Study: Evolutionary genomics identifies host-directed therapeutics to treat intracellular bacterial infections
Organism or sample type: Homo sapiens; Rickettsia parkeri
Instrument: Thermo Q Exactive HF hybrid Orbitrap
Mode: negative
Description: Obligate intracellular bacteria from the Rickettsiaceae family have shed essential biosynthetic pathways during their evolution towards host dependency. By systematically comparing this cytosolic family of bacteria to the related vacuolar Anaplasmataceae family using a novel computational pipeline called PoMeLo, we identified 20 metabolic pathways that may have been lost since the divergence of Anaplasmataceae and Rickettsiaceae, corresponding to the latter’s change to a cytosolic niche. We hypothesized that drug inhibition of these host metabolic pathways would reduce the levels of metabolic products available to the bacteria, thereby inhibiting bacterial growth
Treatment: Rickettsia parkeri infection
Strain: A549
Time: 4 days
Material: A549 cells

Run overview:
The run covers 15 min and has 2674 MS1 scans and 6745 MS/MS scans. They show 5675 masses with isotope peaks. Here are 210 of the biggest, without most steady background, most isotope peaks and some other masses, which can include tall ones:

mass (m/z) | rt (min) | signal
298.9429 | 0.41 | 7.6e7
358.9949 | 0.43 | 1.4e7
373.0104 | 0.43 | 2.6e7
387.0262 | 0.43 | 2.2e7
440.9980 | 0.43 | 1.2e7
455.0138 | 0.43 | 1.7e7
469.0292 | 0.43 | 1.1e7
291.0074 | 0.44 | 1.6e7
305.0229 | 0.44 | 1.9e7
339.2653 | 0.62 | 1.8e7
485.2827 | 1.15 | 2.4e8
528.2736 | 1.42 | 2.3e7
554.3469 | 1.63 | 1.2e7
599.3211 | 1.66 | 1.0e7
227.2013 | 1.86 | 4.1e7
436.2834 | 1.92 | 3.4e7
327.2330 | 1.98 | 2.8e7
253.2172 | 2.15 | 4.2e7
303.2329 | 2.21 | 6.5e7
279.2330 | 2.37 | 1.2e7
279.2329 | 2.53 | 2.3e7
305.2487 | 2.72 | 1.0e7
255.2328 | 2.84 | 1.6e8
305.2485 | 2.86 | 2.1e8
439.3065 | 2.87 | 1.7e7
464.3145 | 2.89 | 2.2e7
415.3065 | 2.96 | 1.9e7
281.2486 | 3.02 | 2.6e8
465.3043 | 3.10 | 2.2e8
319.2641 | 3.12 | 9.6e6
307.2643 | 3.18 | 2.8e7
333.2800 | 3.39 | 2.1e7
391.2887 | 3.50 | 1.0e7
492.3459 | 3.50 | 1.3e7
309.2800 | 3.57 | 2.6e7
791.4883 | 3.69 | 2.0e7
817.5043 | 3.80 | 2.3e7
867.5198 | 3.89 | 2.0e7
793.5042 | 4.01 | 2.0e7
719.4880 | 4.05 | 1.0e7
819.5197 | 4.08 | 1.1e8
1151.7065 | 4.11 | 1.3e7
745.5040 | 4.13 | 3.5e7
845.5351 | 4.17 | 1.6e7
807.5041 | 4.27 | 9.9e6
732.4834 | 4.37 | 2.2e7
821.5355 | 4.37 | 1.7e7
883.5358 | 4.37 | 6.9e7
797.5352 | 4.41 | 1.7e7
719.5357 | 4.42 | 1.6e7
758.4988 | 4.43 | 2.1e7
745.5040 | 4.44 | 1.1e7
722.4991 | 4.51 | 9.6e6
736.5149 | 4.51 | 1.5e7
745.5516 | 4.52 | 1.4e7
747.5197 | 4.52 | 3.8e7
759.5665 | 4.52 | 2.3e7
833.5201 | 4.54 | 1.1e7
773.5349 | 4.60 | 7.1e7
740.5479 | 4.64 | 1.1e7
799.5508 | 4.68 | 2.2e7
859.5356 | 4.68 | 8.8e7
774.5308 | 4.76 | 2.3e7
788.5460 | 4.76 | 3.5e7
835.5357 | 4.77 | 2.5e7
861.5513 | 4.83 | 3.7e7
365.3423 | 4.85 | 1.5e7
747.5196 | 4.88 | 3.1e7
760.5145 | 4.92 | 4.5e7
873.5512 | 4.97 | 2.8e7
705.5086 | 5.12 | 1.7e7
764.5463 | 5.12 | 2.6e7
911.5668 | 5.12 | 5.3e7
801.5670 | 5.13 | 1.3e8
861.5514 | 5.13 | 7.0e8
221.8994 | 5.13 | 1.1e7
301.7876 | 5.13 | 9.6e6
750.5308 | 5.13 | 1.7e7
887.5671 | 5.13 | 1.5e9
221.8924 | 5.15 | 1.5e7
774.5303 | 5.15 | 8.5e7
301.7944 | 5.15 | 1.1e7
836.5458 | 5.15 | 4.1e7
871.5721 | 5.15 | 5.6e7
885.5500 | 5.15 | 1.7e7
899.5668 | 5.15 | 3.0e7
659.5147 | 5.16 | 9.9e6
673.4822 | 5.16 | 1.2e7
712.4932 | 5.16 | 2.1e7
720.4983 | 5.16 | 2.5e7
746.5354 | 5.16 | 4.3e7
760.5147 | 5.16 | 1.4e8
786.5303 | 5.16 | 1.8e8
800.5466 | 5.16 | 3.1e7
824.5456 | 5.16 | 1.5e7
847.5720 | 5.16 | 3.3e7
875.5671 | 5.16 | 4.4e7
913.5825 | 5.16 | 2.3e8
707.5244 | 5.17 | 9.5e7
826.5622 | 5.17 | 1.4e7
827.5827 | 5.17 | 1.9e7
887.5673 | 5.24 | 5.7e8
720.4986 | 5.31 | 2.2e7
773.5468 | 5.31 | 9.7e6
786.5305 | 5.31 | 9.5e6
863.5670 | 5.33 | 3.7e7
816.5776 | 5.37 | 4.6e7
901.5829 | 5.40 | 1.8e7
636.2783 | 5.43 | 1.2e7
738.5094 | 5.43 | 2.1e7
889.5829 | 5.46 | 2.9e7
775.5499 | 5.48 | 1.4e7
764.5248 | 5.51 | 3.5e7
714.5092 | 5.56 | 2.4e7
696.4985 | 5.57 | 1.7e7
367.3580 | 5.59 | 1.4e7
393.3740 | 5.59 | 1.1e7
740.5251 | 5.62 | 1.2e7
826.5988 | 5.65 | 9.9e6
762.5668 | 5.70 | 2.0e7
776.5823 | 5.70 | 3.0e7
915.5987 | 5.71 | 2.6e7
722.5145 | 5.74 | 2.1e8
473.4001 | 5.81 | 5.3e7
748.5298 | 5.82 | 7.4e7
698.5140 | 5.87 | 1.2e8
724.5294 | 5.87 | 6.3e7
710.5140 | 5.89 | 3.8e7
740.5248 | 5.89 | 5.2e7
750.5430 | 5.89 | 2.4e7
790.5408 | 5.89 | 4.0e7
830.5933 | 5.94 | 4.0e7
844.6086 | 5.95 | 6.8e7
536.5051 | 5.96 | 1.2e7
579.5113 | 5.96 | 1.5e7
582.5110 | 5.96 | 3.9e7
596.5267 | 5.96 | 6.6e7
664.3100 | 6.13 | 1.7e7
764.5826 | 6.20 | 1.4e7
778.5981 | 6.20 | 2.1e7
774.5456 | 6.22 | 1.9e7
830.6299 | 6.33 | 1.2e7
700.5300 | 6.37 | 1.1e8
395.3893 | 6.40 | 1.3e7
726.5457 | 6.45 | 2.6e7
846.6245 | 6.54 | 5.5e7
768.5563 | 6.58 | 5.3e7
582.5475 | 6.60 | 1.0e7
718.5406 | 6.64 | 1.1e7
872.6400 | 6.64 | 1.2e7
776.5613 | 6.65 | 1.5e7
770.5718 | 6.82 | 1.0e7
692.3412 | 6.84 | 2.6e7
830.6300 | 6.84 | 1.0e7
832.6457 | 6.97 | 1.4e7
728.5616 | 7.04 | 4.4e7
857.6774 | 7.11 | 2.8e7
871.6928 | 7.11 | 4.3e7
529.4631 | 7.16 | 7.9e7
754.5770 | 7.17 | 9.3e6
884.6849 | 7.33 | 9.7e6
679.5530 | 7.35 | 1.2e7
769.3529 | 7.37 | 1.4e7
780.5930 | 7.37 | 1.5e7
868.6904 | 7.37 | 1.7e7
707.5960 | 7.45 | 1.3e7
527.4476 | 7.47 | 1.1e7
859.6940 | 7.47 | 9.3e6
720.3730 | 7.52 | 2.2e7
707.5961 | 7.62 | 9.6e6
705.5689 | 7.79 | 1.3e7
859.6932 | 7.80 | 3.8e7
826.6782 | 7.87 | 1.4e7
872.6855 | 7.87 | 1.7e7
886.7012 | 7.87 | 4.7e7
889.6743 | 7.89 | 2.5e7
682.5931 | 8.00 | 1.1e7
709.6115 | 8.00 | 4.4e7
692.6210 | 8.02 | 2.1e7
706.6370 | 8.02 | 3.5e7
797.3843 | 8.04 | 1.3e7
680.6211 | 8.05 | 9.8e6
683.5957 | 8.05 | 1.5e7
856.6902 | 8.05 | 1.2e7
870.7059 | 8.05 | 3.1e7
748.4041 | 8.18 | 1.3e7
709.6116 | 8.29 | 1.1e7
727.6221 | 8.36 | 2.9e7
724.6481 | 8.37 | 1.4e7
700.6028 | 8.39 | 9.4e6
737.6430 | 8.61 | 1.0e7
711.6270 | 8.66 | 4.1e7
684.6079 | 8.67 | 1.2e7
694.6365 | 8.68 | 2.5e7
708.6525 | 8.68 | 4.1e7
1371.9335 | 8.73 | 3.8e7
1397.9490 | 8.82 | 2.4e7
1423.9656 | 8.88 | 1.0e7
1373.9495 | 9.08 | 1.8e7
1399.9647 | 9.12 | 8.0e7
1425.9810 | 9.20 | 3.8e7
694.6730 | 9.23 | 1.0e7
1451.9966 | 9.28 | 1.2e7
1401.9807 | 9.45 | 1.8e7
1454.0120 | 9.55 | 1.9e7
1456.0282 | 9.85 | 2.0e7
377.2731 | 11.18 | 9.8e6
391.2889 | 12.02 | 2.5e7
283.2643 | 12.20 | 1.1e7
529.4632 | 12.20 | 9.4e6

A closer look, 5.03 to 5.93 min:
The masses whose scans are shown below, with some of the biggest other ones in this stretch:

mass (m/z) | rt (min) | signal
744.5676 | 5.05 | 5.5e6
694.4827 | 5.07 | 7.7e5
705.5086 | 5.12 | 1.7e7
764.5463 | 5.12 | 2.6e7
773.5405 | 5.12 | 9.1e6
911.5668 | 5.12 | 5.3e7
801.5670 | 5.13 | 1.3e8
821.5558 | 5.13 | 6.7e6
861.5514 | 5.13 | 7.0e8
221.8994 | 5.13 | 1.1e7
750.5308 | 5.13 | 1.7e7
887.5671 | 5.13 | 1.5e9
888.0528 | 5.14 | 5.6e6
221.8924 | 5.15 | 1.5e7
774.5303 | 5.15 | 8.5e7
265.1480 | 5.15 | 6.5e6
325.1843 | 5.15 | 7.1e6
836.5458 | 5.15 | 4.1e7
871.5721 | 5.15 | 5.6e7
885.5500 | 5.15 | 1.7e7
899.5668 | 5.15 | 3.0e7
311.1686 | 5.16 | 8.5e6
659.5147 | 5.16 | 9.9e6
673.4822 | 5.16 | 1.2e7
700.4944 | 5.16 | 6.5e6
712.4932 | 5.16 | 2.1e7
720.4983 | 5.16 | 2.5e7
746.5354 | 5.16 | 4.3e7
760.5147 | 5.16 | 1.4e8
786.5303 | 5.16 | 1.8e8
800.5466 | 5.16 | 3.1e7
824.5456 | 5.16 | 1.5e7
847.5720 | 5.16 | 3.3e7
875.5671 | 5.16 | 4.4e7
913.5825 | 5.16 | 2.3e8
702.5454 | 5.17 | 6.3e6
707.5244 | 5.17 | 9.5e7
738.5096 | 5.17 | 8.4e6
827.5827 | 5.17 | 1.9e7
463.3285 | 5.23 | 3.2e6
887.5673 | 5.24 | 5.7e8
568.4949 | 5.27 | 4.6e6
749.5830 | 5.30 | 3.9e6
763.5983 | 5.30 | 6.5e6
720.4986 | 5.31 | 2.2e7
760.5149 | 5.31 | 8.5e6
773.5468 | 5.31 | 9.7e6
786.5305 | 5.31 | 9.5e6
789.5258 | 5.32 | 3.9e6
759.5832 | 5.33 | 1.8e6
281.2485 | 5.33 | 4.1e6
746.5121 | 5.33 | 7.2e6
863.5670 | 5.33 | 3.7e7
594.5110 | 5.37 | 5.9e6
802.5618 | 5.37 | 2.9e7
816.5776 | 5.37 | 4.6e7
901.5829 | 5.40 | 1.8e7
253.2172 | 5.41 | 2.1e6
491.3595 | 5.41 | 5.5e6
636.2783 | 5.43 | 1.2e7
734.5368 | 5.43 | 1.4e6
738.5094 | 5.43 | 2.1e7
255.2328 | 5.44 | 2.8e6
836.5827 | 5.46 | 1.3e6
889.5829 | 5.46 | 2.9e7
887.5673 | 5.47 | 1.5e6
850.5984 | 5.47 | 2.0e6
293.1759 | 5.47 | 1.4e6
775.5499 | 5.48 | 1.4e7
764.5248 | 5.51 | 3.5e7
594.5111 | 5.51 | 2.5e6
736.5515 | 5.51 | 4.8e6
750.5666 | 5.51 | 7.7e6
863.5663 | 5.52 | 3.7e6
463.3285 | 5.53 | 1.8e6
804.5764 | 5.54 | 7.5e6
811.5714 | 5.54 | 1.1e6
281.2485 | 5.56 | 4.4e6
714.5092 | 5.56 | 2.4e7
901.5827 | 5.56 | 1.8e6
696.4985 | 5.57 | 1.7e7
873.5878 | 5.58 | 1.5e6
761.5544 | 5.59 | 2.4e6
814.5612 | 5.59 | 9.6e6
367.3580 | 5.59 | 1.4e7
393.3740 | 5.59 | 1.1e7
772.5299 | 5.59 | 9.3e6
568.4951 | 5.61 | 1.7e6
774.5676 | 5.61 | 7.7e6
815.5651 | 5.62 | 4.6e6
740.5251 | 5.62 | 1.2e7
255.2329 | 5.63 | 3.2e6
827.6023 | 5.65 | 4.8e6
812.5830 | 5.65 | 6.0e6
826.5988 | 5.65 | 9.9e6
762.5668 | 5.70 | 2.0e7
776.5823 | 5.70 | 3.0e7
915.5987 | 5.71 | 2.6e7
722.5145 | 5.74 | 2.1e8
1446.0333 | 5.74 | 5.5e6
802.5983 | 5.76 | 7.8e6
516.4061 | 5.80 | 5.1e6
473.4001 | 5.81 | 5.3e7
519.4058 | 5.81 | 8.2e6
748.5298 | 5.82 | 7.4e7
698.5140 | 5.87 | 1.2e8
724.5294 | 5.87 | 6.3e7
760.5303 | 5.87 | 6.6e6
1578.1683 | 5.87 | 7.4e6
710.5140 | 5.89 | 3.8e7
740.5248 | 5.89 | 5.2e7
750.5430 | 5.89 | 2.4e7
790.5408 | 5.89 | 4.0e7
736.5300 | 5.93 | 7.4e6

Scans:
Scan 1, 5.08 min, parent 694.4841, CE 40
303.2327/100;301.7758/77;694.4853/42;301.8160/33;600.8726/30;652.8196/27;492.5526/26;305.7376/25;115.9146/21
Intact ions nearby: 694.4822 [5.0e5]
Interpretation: Tentative composition C39H69NO7P-. A better scan would help confirm this. Much of the strong signal is not assigned to this ion.

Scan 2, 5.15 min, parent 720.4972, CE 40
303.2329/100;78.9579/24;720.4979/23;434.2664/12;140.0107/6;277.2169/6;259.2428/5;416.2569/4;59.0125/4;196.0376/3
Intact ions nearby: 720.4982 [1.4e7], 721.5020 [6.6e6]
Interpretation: A weak lead: PE O-36:6, C41H72NO7P, [M-H]-.
Peaks: m/z 259.2428 C19H31- | m/z 277.2169 C18H29O2- | m/z 303.2329 C20H31O2- | m/z 416.2569 C21H39NO5P- | m/z 434.2664 C21H41NO6P- | m/z 720.4979 precursor

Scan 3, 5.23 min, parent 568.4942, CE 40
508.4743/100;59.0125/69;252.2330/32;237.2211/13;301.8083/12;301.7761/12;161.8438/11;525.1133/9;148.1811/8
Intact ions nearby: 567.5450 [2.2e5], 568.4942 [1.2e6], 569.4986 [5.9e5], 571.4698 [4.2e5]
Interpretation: Tentative composition C34H66NO5-.
Peaks: m/z 252.2330 C16H30NO- | m/z 508.4743 C32H62NO3- (loss of C2H4O2)

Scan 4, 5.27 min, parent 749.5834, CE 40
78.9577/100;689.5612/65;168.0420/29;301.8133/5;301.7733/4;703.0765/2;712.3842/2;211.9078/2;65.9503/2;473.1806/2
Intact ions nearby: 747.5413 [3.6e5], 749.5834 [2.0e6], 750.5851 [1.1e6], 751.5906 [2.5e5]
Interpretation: SM 34:0;O2, C39H81N2O6P, [M+HCOO]-; sphingomyelin by its class-specific fragments. Only the total of carbons and double bonds is known.
Peaks: m/z 168.0420 C8H8O4-• | m/z 689.5612 C38H78N2O6P- (loss of C2H4O2)

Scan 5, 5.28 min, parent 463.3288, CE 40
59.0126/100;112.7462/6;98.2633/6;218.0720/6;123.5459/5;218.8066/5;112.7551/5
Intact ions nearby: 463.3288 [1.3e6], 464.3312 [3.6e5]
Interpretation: Tentative composition C24H47O8-. A better scan would help confirm this.

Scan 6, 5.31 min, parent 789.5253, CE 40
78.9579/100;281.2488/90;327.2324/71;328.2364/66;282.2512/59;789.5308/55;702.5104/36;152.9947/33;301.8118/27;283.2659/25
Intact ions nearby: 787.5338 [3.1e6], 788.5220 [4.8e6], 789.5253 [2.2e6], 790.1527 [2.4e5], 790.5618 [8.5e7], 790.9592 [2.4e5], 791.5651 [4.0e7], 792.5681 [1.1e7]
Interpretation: Tentative composition C45H75NO8P-. The selected precursor is its M+1 isotope peak.

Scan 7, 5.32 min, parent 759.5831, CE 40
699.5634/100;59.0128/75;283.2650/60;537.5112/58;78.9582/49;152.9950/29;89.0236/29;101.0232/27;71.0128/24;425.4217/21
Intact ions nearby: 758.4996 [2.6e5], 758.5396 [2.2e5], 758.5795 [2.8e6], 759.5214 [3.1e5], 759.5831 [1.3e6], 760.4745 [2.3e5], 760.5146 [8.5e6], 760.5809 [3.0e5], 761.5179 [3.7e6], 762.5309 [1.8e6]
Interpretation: Likely the lipid HexCer 34:1;O2 (C40H77NO8, [M+CH3COO]-). The selected precursor is its M+1 isotope peak.

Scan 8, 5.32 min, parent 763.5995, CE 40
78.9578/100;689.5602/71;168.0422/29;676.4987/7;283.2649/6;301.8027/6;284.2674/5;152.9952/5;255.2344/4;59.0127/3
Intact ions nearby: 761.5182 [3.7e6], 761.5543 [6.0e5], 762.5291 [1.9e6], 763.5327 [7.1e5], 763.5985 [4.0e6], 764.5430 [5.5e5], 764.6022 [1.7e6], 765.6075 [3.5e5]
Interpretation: Comes out with scan 4, and the two masses fit one molecule, C39H81N2O6P, as [M+HCOO]- there and [M+CH3COO]- here. The ion is then C41H84N2O8P-.

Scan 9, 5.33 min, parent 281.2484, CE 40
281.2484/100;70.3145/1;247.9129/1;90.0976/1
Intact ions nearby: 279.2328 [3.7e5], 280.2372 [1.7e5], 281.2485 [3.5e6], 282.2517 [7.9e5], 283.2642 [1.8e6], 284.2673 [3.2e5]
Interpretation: Tentative composition C18H33O2-. A better scan would help confirm this.

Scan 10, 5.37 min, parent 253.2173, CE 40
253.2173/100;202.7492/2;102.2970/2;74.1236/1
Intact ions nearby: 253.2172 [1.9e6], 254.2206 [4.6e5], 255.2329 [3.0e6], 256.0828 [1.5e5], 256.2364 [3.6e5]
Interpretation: Tentative composition C16H29O2-. A better scan would help confirm this.

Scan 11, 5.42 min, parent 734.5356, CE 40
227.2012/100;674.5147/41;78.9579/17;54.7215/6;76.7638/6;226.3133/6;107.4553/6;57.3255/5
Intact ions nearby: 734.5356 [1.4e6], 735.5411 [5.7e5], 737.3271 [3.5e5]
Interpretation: Tentative composition C39H77NO9P-. Likely class: Glycerophospholipids.
Peaks: m/z 227.2012 C14H27O2-

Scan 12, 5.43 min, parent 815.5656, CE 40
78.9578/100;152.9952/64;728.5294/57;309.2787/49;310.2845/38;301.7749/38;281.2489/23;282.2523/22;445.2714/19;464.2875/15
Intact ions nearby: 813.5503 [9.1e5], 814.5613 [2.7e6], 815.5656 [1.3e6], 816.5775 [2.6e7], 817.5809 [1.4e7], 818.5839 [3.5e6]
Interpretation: Composition C44H81NO10P-; not identified further. The selected precursor is its M+1 isotope peak.

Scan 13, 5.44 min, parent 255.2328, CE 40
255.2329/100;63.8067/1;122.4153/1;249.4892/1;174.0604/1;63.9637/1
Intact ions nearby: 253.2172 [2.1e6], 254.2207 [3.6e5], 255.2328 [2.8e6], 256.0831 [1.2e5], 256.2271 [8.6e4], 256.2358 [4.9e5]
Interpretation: Tentative composition C16H31O2-. A better scan would help confirm this.

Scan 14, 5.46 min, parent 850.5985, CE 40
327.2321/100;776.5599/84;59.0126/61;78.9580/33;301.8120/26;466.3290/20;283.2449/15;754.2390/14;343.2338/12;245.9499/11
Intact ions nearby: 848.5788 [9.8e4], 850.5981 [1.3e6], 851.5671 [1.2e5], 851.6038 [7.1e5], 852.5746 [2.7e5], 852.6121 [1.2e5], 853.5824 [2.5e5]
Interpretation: Ion C48H85NO9P-, likely [M+CH3COO]- of C46H82NO7P; structure open. Likely class: Glycerophospholipids.
Peaks: m/z 78.9580 O3P- | m/z 327.2321 C22H31O2- | m/z 466.3290 C23H49NO6P- | m/z 776.5599 C45H79NO7P- (loss of C3H6O2)

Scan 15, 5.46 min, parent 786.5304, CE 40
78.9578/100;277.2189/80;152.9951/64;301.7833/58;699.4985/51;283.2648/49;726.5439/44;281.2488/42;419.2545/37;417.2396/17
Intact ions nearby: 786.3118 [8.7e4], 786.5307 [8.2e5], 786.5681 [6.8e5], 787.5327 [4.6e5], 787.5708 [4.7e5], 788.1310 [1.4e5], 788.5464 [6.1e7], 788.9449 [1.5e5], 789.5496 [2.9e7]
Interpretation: [M-H]- of PS 18:1_18:1, C42H78NO10P (rule-based lipid annotation).
Peaks: m/z 152.9951 C3H6O5P- | m/z 281.2488 C18H33O2- | m/z 283.2648 C18H35O2- | m/z 417.2396 C21H38O6P-

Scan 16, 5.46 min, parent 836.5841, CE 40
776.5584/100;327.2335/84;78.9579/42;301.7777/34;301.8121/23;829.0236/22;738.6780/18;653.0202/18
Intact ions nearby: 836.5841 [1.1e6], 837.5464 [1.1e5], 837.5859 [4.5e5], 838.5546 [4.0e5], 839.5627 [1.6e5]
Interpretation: Comes out with scan 14, and together they fit one molecule, C46H82NO7P, as [M+CH3COO]- there and [M+HCOO]- here. A weak lead: PC O-38:6, C46H82NO7P, [M+HCOO]-. A better scan would help confirm this.
Peaks: m/z 327.2335 C22H31O2- | m/z 776.5584 C45H79NO7P- (loss of C2H4O2)

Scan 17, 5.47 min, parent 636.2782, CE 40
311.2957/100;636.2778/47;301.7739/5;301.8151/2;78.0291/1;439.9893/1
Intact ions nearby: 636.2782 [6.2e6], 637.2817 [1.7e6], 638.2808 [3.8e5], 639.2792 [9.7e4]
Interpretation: Ranked ion formulas (unconfirmed): C30H42N3O12- 0.36. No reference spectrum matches.

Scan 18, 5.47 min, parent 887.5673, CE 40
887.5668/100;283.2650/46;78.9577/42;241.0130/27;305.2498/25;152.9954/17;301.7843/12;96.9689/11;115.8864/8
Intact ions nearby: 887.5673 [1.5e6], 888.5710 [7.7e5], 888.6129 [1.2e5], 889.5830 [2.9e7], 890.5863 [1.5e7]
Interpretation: [M-H]- of PI 18:0_20:3, C47H85O13P (rule-based lipid annotation). Chain lengths come from the fragments; sn-positions and double-bond positions are open.
Peaks: m/z 96.9689 H2O4P- | m/z 152.9954 C3H6O5P- | m/z 283.2650 C18H35O2- | m/z 887.5668 precursor

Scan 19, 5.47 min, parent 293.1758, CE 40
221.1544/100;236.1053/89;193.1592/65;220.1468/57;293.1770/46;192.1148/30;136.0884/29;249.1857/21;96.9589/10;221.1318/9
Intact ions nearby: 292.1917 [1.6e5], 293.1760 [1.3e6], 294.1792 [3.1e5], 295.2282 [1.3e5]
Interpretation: Formula only (level 4): ion C17H25O4-; adduct uncertain.
Peaks: m/z 136.0884 C9H12O-• | m/z 192.1148 C12H16O2-• | m/z 193.1592 C13H21O- | m/z 220.1468 C14H20O2-• | m/z 221.1544 C14H21O2- (loss of C3H4O2) | m/z 236.1053 C13H16O4-• | m/z 249.1857 C16H25O2- (loss of CO2) | m/z 293.1770 precursor

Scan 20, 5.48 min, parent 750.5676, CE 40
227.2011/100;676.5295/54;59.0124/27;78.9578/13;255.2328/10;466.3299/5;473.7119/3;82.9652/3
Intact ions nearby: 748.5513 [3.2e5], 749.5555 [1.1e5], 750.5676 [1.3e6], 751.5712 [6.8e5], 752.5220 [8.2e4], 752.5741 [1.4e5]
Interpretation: Ion C40H81NO9P-, likely [M+CH3COO]- of C38H78NO7P; structure open. Likely class: Glycerophospholipids.
Peaks: m/z 227.2011 C14H27O2- | m/z 255.2328 C16H31O2- | m/z 466.3299 C23H49NO6P- | m/z 676.5295 C37H75NO7P- (loss of C3H6O2)

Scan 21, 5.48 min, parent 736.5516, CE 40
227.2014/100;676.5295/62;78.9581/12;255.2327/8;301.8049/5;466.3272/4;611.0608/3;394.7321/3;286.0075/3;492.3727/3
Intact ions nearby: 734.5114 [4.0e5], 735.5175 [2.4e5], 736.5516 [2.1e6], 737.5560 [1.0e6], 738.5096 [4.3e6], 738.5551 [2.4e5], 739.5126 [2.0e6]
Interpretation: Comes out with scan 20, and the two masses fit one molecule, C38H78NO7P, as [M+CH3COO]- there and [M+HCOO]- here. A weak lead: PC O-30:0, C38H78NO7P, [M+HCOO]-.
Peaks: m/z 78.9581 O3P- | m/z 227.2014 C14H27O2- | m/z 255.2327 C16H31O2- | m/z 676.5295 C37H75NO7P- (loss of C2H4O2)

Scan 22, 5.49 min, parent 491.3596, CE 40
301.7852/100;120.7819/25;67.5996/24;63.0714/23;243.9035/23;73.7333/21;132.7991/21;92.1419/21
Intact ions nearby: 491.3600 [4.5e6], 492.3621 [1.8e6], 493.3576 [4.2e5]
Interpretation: Tentative composition C26H51O8-. A better scan would help confirm this. Much of the strong signal is not assigned to this ion.

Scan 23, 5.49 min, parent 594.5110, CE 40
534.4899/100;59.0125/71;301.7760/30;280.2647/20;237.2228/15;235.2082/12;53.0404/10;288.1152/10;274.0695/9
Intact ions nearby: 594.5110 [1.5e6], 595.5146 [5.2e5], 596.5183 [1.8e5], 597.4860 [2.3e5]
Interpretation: Composition C36H68NO5-; not identified further.
Peaks: m/z 53.0404 C4H5- | m/z 237.2228 C16H29O- | m/z 280.2647 C18H34NO- | m/z 534.4899 C34H64NO3- (loss of C2H4O2)

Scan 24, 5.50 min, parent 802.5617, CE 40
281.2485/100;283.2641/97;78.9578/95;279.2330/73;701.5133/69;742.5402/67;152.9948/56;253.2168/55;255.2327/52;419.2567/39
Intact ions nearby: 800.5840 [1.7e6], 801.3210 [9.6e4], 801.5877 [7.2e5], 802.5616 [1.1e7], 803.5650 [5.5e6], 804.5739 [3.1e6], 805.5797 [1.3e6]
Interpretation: Fragments are those of a phosphatidylcholine. Mass fits PC 34:2, C42H80NO8P, as [M+HCOO]-.
Peaks: m/z 152.9948 C3H6O5P- | m/z 253.2168 C16H29O2- | m/z 255.2327 C16H31O2- | m/z 279.2330 C18H31O2- | m/z 281.2485 C18H33O2- | m/z 283.2641 C18H35O2- | m/z 419.2567 C21H40O6P- | m/z 701.5133 C39H74O8P- | m/z 742.5402 C41H77NO8P- (loss of C2H4O2)

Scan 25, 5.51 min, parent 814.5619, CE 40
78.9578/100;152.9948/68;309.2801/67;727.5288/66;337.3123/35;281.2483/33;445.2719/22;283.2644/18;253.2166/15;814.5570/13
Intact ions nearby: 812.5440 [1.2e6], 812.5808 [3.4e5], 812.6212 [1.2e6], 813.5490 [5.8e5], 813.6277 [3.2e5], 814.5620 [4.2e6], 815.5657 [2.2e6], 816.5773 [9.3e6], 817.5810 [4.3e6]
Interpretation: Level 3: PS 38:2 | C44H82NO10P | [M-H]-. Only the total of carbons and double bonds is known.
Peaks: m/z 152.9948 C3H6O5P- | m/z 253.2166 C16H29O2- | m/z 281.2483 C18H33O2- | m/z 283.2644 C18H35O2- | m/z 309.2801 C20H37O2- | m/z 445.2719 C23H42O6P- | m/z 727.5288 C41H76O8P- (loss of C3H5NO2) | m/z 814.5570 precursor

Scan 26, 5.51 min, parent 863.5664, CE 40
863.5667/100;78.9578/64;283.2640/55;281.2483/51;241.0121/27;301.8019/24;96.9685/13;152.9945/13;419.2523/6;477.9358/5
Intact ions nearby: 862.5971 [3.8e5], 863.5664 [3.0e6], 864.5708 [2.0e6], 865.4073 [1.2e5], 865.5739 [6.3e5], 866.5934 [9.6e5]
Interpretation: Fragments are those of a phosphatidylinositol. Mass fits PI 18:0_18:1, C45H85O13P, as [M-H]-. Double-bond positions are not determined.
Peaks: m/z 241.0121 C6H10O8P- | m/z 281.2483 C18H33O2- | m/z 283.2640 C18H35O2- | m/z 863.5667 precursor

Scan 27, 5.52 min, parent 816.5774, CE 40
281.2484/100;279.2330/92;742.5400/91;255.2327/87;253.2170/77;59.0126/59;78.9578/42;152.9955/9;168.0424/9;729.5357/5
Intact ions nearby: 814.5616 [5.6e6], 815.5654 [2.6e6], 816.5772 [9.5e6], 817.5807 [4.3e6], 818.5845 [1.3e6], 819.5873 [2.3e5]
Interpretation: Comes out with scan 24, and the two masses fit one molecule, C42H80NO8P, as [M+HCOO]- there and [M+CH3COO]- here. Lipid: PC 34:2 (C42H80NO8P, [M+CH3COO]-). Only the total of carbons and double bonds is known.
Peaks: m/z 152.9955 C3H6O5P- | m/z 168.0424 C4H11NO4P- | m/z 253.2170 C16H29O2- | m/z 255.2327 C16H31O2- | m/z 279.2330 C18H31O2- | m/z 281.2484 C18H33O2- | m/z 742.5400 C41H77NO8P- (loss of C3H6O2)

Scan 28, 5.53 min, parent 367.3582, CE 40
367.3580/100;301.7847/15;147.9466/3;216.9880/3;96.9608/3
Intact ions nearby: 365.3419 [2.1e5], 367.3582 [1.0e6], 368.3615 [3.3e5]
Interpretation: Tentative composition C24H47O2-. A better scan would help confirm this.

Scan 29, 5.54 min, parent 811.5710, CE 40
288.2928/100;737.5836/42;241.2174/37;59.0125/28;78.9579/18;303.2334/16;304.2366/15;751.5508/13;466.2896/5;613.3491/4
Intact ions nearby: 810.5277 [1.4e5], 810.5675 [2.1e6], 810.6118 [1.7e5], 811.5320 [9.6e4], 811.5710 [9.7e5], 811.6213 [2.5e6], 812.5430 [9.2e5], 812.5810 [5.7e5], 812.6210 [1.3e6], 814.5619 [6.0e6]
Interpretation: Composition C45H81NO9P-; not identified further. The selected precursor is its M+1 isotope peak. The spectrum may be mixed.

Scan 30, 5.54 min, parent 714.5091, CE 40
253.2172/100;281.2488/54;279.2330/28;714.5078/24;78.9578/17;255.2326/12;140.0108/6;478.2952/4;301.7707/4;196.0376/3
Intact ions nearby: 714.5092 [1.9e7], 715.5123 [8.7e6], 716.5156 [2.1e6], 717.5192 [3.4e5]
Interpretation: Level 3: PE 16:1_18:1 | C39H74NO8P | [M-H]-.
Peaks: m/z 140.0108 C2H7NO4P- | m/z 253.2172 C16H29O2- | m/z 255.2326 C16H31O2- | m/z 279.2330 C18H31O2- | m/z 281.2488 C18H33O2- | m/z 714.5078 precursor

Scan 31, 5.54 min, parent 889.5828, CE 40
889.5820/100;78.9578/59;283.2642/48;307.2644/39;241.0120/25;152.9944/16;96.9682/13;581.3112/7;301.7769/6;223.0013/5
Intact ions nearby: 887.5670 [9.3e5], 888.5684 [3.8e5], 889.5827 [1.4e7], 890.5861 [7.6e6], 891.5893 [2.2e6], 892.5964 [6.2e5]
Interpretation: PI 18:0_20:2, C47H87O13P, [M-H]-; phosphatidylinositol by its class-specific fragments.
Peaks: m/z 223.0013 C6H8O7P- | m/z 241.0120 C6H10O8P- | m/z 283.2642 C18H35O2- | m/z 307.2644 C20H35O2- | m/z 889.5820 precursor

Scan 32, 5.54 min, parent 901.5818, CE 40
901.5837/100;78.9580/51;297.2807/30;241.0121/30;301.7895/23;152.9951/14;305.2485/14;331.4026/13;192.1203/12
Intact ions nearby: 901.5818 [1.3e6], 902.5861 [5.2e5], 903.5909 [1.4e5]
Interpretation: PI 19:0_20:3, C48H87O13P, [M-H]-; phosphatidylinositol by its class-specific fragments. Chain lengths come from the fragments; sn-positions and double-bond positions are open.
Peaks: m/z 78.9580 O3P- | m/z 152.9951 C3H6O5P- | m/z 241.0121 C6H10O8P- | m/z 305.2485 C20H33O2- | m/z 901.5837 precursor

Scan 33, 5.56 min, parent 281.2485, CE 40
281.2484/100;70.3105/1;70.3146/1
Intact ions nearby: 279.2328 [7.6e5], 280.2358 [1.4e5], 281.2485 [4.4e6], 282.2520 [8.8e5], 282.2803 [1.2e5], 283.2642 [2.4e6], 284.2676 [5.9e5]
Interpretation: Tentative composition C18H33O2-. A better scan would help confirm this.

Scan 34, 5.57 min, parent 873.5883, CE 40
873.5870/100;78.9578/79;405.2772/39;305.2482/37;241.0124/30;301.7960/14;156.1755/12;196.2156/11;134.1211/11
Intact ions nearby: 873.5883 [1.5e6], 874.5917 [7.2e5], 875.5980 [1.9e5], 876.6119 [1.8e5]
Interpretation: Composition C47H86O12P-; not identified further.

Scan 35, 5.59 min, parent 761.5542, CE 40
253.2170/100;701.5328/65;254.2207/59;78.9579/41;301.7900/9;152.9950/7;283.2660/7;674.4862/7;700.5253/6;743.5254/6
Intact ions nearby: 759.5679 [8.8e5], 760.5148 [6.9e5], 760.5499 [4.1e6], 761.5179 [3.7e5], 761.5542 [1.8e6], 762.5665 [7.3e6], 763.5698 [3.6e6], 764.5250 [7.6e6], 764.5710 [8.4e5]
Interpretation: Tentative composition C41H79NO9P-. The selected precursor is its M+1 isotope peak.

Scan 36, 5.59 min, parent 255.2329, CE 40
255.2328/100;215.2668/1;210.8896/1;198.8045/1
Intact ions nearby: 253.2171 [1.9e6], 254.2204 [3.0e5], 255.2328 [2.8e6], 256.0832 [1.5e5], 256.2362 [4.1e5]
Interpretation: Tentative composition C16H31O2-. A better scan would help confirm this.

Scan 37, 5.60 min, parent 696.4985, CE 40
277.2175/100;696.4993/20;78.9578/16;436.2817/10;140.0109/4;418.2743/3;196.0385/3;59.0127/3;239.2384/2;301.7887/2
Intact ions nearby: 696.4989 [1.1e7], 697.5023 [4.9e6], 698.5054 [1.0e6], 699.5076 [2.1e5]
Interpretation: Ion C39H71NO7P-, likely [M-H]- of C39H72NO7P; structure open.
Peaks: m/z 140.0109 C2H7NO4P- | m/z 277.2175 C18H29O2- | m/z 436.2817 C21H43NO6P- | m/z 696.4993 precursor

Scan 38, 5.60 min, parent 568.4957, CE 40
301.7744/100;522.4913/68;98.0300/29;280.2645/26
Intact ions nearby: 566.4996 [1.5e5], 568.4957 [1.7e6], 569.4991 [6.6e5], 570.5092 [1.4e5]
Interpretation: Composition C34H66NO5-; not identified further. A better scan would help confirm this. Much of the strong signal is not assigned to this ion.

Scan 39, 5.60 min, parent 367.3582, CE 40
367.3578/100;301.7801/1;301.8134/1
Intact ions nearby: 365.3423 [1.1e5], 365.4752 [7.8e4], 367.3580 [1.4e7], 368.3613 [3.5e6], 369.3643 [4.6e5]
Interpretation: Tentative composition C24H47O2-. A better scan would help confirm this.

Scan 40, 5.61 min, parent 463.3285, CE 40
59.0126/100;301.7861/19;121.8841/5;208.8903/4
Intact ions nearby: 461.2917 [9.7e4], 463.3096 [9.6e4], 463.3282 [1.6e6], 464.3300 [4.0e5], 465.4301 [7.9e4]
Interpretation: Tentative composition C24H47O8-.

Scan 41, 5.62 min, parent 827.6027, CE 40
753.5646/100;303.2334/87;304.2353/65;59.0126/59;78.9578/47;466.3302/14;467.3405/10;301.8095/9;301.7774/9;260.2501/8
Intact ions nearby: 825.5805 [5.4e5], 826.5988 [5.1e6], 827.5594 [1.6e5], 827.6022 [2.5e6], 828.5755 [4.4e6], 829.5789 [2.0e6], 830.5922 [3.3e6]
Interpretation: Composition C46H85NO9P-; not identified further. The selected precursor is its M+1 isotope peak.

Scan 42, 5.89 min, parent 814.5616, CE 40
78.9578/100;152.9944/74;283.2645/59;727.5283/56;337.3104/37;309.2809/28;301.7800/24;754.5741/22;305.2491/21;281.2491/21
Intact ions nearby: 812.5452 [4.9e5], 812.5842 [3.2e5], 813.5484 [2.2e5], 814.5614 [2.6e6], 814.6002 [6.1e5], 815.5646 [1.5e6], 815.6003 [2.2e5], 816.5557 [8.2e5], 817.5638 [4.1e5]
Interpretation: Level 3: PS 38:2 | C44H82NO10P | [M-H]-.
Peaks: m/z 281.2491 C18H33O2- | m/z 283.2645 C18H35O2- | m/z 305.2491 C20H33O2- | m/z 337.3104 C22H41O2- | m/z 727.5283 C41H76O8P- (loss of C3H5NO2)

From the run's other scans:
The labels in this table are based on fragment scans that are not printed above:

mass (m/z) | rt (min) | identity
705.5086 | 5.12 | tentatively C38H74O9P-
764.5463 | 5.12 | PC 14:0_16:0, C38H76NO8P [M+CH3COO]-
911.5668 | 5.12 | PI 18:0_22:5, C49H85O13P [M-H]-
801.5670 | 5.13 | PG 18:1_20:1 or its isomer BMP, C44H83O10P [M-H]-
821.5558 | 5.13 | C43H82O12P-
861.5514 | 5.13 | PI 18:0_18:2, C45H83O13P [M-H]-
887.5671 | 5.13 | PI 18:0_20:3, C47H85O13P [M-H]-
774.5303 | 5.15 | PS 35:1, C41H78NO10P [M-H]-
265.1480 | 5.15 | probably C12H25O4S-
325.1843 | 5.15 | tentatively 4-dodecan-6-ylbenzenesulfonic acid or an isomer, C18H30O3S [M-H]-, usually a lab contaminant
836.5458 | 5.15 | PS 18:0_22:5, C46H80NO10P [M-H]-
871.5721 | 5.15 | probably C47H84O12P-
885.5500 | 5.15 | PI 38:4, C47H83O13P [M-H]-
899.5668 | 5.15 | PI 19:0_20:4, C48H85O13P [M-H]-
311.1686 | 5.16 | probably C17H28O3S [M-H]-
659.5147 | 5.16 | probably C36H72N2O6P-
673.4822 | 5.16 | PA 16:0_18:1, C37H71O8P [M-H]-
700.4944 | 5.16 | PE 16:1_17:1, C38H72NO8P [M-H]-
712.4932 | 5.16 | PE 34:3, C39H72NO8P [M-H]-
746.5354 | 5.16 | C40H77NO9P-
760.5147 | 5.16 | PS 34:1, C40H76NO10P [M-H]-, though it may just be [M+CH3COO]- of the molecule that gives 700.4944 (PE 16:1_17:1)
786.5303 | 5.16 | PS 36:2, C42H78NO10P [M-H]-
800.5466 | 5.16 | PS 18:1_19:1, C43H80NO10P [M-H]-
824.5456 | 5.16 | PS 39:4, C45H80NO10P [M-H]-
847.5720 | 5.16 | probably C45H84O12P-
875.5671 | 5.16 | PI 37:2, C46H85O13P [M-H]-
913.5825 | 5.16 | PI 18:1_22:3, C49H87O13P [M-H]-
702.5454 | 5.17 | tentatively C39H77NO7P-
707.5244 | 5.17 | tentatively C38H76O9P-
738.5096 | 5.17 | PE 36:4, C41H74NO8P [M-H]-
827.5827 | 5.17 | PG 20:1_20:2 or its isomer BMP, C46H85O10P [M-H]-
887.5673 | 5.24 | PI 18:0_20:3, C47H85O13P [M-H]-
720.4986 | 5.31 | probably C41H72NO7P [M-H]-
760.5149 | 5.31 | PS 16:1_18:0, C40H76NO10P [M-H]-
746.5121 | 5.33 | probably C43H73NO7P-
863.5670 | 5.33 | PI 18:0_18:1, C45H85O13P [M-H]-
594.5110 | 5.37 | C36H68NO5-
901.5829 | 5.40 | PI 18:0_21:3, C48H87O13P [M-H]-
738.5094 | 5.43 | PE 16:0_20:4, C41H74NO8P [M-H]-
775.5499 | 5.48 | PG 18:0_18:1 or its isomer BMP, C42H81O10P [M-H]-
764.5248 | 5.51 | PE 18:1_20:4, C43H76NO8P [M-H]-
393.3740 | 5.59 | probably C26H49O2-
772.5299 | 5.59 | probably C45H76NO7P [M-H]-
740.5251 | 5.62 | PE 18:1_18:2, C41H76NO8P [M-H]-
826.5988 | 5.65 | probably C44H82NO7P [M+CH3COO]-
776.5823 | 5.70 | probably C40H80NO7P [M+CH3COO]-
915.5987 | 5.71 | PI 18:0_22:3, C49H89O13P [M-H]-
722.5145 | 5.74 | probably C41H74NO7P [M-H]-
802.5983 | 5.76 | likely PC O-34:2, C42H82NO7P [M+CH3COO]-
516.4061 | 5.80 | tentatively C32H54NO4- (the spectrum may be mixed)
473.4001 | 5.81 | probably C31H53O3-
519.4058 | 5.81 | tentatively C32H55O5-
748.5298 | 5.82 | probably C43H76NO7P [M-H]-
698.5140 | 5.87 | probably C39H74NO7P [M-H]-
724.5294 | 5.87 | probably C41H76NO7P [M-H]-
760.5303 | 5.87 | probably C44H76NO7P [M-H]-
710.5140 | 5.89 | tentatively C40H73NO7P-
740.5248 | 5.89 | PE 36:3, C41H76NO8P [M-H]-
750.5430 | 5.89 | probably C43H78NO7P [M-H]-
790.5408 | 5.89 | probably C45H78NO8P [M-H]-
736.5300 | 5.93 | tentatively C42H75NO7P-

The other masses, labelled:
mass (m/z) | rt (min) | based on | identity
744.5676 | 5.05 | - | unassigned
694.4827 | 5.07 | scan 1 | tentatively C39H69NO7P- (the spectrum may be mixed)
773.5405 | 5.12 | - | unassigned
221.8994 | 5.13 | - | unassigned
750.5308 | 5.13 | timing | probably [M+HCOO]- of the molecule that gives 764.5463 (PC 14:0_16:0)
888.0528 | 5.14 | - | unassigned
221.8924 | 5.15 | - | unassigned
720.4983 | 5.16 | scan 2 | tentatively PE O-36:6, C41H72NO7P [M-H]-
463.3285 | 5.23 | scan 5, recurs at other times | tentatively C24H47O8- (perhaps background, or a peak's tail)
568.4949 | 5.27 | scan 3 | tentatively C34H66NO5-
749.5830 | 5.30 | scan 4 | SM 34:0;O2, C39H81N2O6P [M+HCOO]-
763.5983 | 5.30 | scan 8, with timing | probably [M+CH3COO]- of the molecule that gives 749.5830 (SM 34:0;O2)
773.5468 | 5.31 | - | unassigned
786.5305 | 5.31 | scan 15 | PS 18:1_18:1, C42H78NO10P [M-H]-
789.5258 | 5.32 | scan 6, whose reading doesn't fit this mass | unassigned
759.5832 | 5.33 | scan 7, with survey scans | probably an isotope peak of 758.5800
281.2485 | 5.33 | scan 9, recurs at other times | tentatively C18H33O2- (perhaps background, or a peak's tail)
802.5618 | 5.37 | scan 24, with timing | probably [M+HCOO]- of the molecule that gives 816.5776 (PC 34:2)
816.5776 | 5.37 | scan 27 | PC 34:2, C42H80NO8P [M+CH3COO]-
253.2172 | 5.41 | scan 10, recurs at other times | tentatively C16H29O2- (perhaps background, or a peak's tail)
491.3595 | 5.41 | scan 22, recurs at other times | tentatively C26H51O8- (the spectrum may be mixed) (perhaps background, or a peak's tail)
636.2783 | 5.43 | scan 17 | unassigned
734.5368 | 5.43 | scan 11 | tentatively C39H77NO9P-
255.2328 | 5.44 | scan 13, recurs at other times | tentatively C16H31O2- (perhaps background, or a peak's tail)
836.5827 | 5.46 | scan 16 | tentatively PC O-38:6, C46H82NO7P [M+HCOO]-
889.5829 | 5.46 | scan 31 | PI 18:0_20:2, C47H87O13P [M-H]-
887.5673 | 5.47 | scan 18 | PI 18:0_20:3, C47H85O13P [M-H]-
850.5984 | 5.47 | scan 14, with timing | probably [M+CH3COO]- of the molecule that gives 836.5827 (tentatively PC O-38:6)
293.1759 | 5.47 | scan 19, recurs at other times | C17H25O4- (perhaps background, or a peak's tail)
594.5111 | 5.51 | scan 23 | C36H68NO5-
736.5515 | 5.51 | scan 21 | tentatively PC O-30:0, C38H78NO7P [M+HCOO]-
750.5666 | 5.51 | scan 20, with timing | probably [M+CH3COO]- of the molecule that gives 736.5515 (tentatively PC O-30:0)
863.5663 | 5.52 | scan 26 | PI 18:0_18:1, C45H85O13P [M-H]-
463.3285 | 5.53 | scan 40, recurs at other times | tentatively C24H47O8- (perhaps background, or a peak's tail)
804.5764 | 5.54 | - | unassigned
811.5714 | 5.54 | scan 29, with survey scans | probably an isotope peak of 810.5671
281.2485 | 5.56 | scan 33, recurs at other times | tentatively C18H33O2- (perhaps background, or a peak's tail)
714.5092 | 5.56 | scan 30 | PE 16:1_18:1, C39H74NO8P [M-H]-
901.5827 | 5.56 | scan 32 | PI 19:0_20:3, C48H87O13P [M-H]-
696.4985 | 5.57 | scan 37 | probably C39H72NO7P [M-H]-
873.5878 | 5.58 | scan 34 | probably C47H86O12P-
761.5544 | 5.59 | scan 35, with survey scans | probably an isotope peak of 760.5500
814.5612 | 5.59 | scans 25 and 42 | PS 38:2, C44H82NO10P [M-H]-
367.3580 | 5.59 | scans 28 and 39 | tentatively C24H47O2-
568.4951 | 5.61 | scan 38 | probably C34H66NO5- (the spectrum may be mixed)
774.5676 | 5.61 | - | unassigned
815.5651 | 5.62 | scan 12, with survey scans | probably an isotope peak of 814.5612
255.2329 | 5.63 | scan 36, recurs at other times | tentatively C16H31O2- (perhaps background, or a peak's tail)
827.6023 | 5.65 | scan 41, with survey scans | probably an isotope peak of 826.5988
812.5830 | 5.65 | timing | probably [M+HCOO]- of the molecule that gives 826.5988 (C44H82NO7P)
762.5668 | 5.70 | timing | probably [M+HCOO]- of the molecule that gives 776.5823 (C40H80NO7P)
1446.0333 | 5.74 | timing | probably [2M-H]- of the molecule that gives 722.5145 (C41H74NO7P)
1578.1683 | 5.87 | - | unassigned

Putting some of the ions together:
- At 5.12 min, 2 masses probably come from one molecule, PC 14:0_16:0 (C38H76NO8P): 764.5463 [M+CH3COO]- and 750.5308 [M+HCOO]-.
- At 5.30 min, 2 masses probably come from one molecule, SM 34:0;O2 (C39H81N2O6P): 749.5830 [M+HCOO]- and 763.5983 [M+CH3COO]-.
- At 5.37 min, 2 masses probably come from one molecule, PC 34:2 (C42H80NO8P): 816.5776 [M+CH3COO]- and 802.5618 [M+HCOO]-.
- At 5.46 min, 2 masses probably come from one molecule, tentatively PC O-38:6 (C46H82NO7P): 836.5827 [M+HCOO]- and 850.5984 [M+CH3COO]-.
- At 5.51 min, 2 masses probably come from one molecule, tentatively PC O-30:0 (C38H78NO7P): 736.5515 [M+HCOO]- and 750.5666 [M+CH3COO]-.
- At 5.65 min, 2 masses probably come from one molecule, C44H82NO7P: 826.5988 [M+CH3COO]- and 812.5830 [M+HCOO]-.
- At 5.70 min, 2 masses probably come from one molecule, C40H80NO7P: 776.5823 [M+CH3COO]- and 762.5668 [M+HCOO]-.
- At 5.74 min, 2 masses probably come from one molecule, C41H74NO7P: 722.5145 [M-H]- and 1446.0333 [2M-H]-.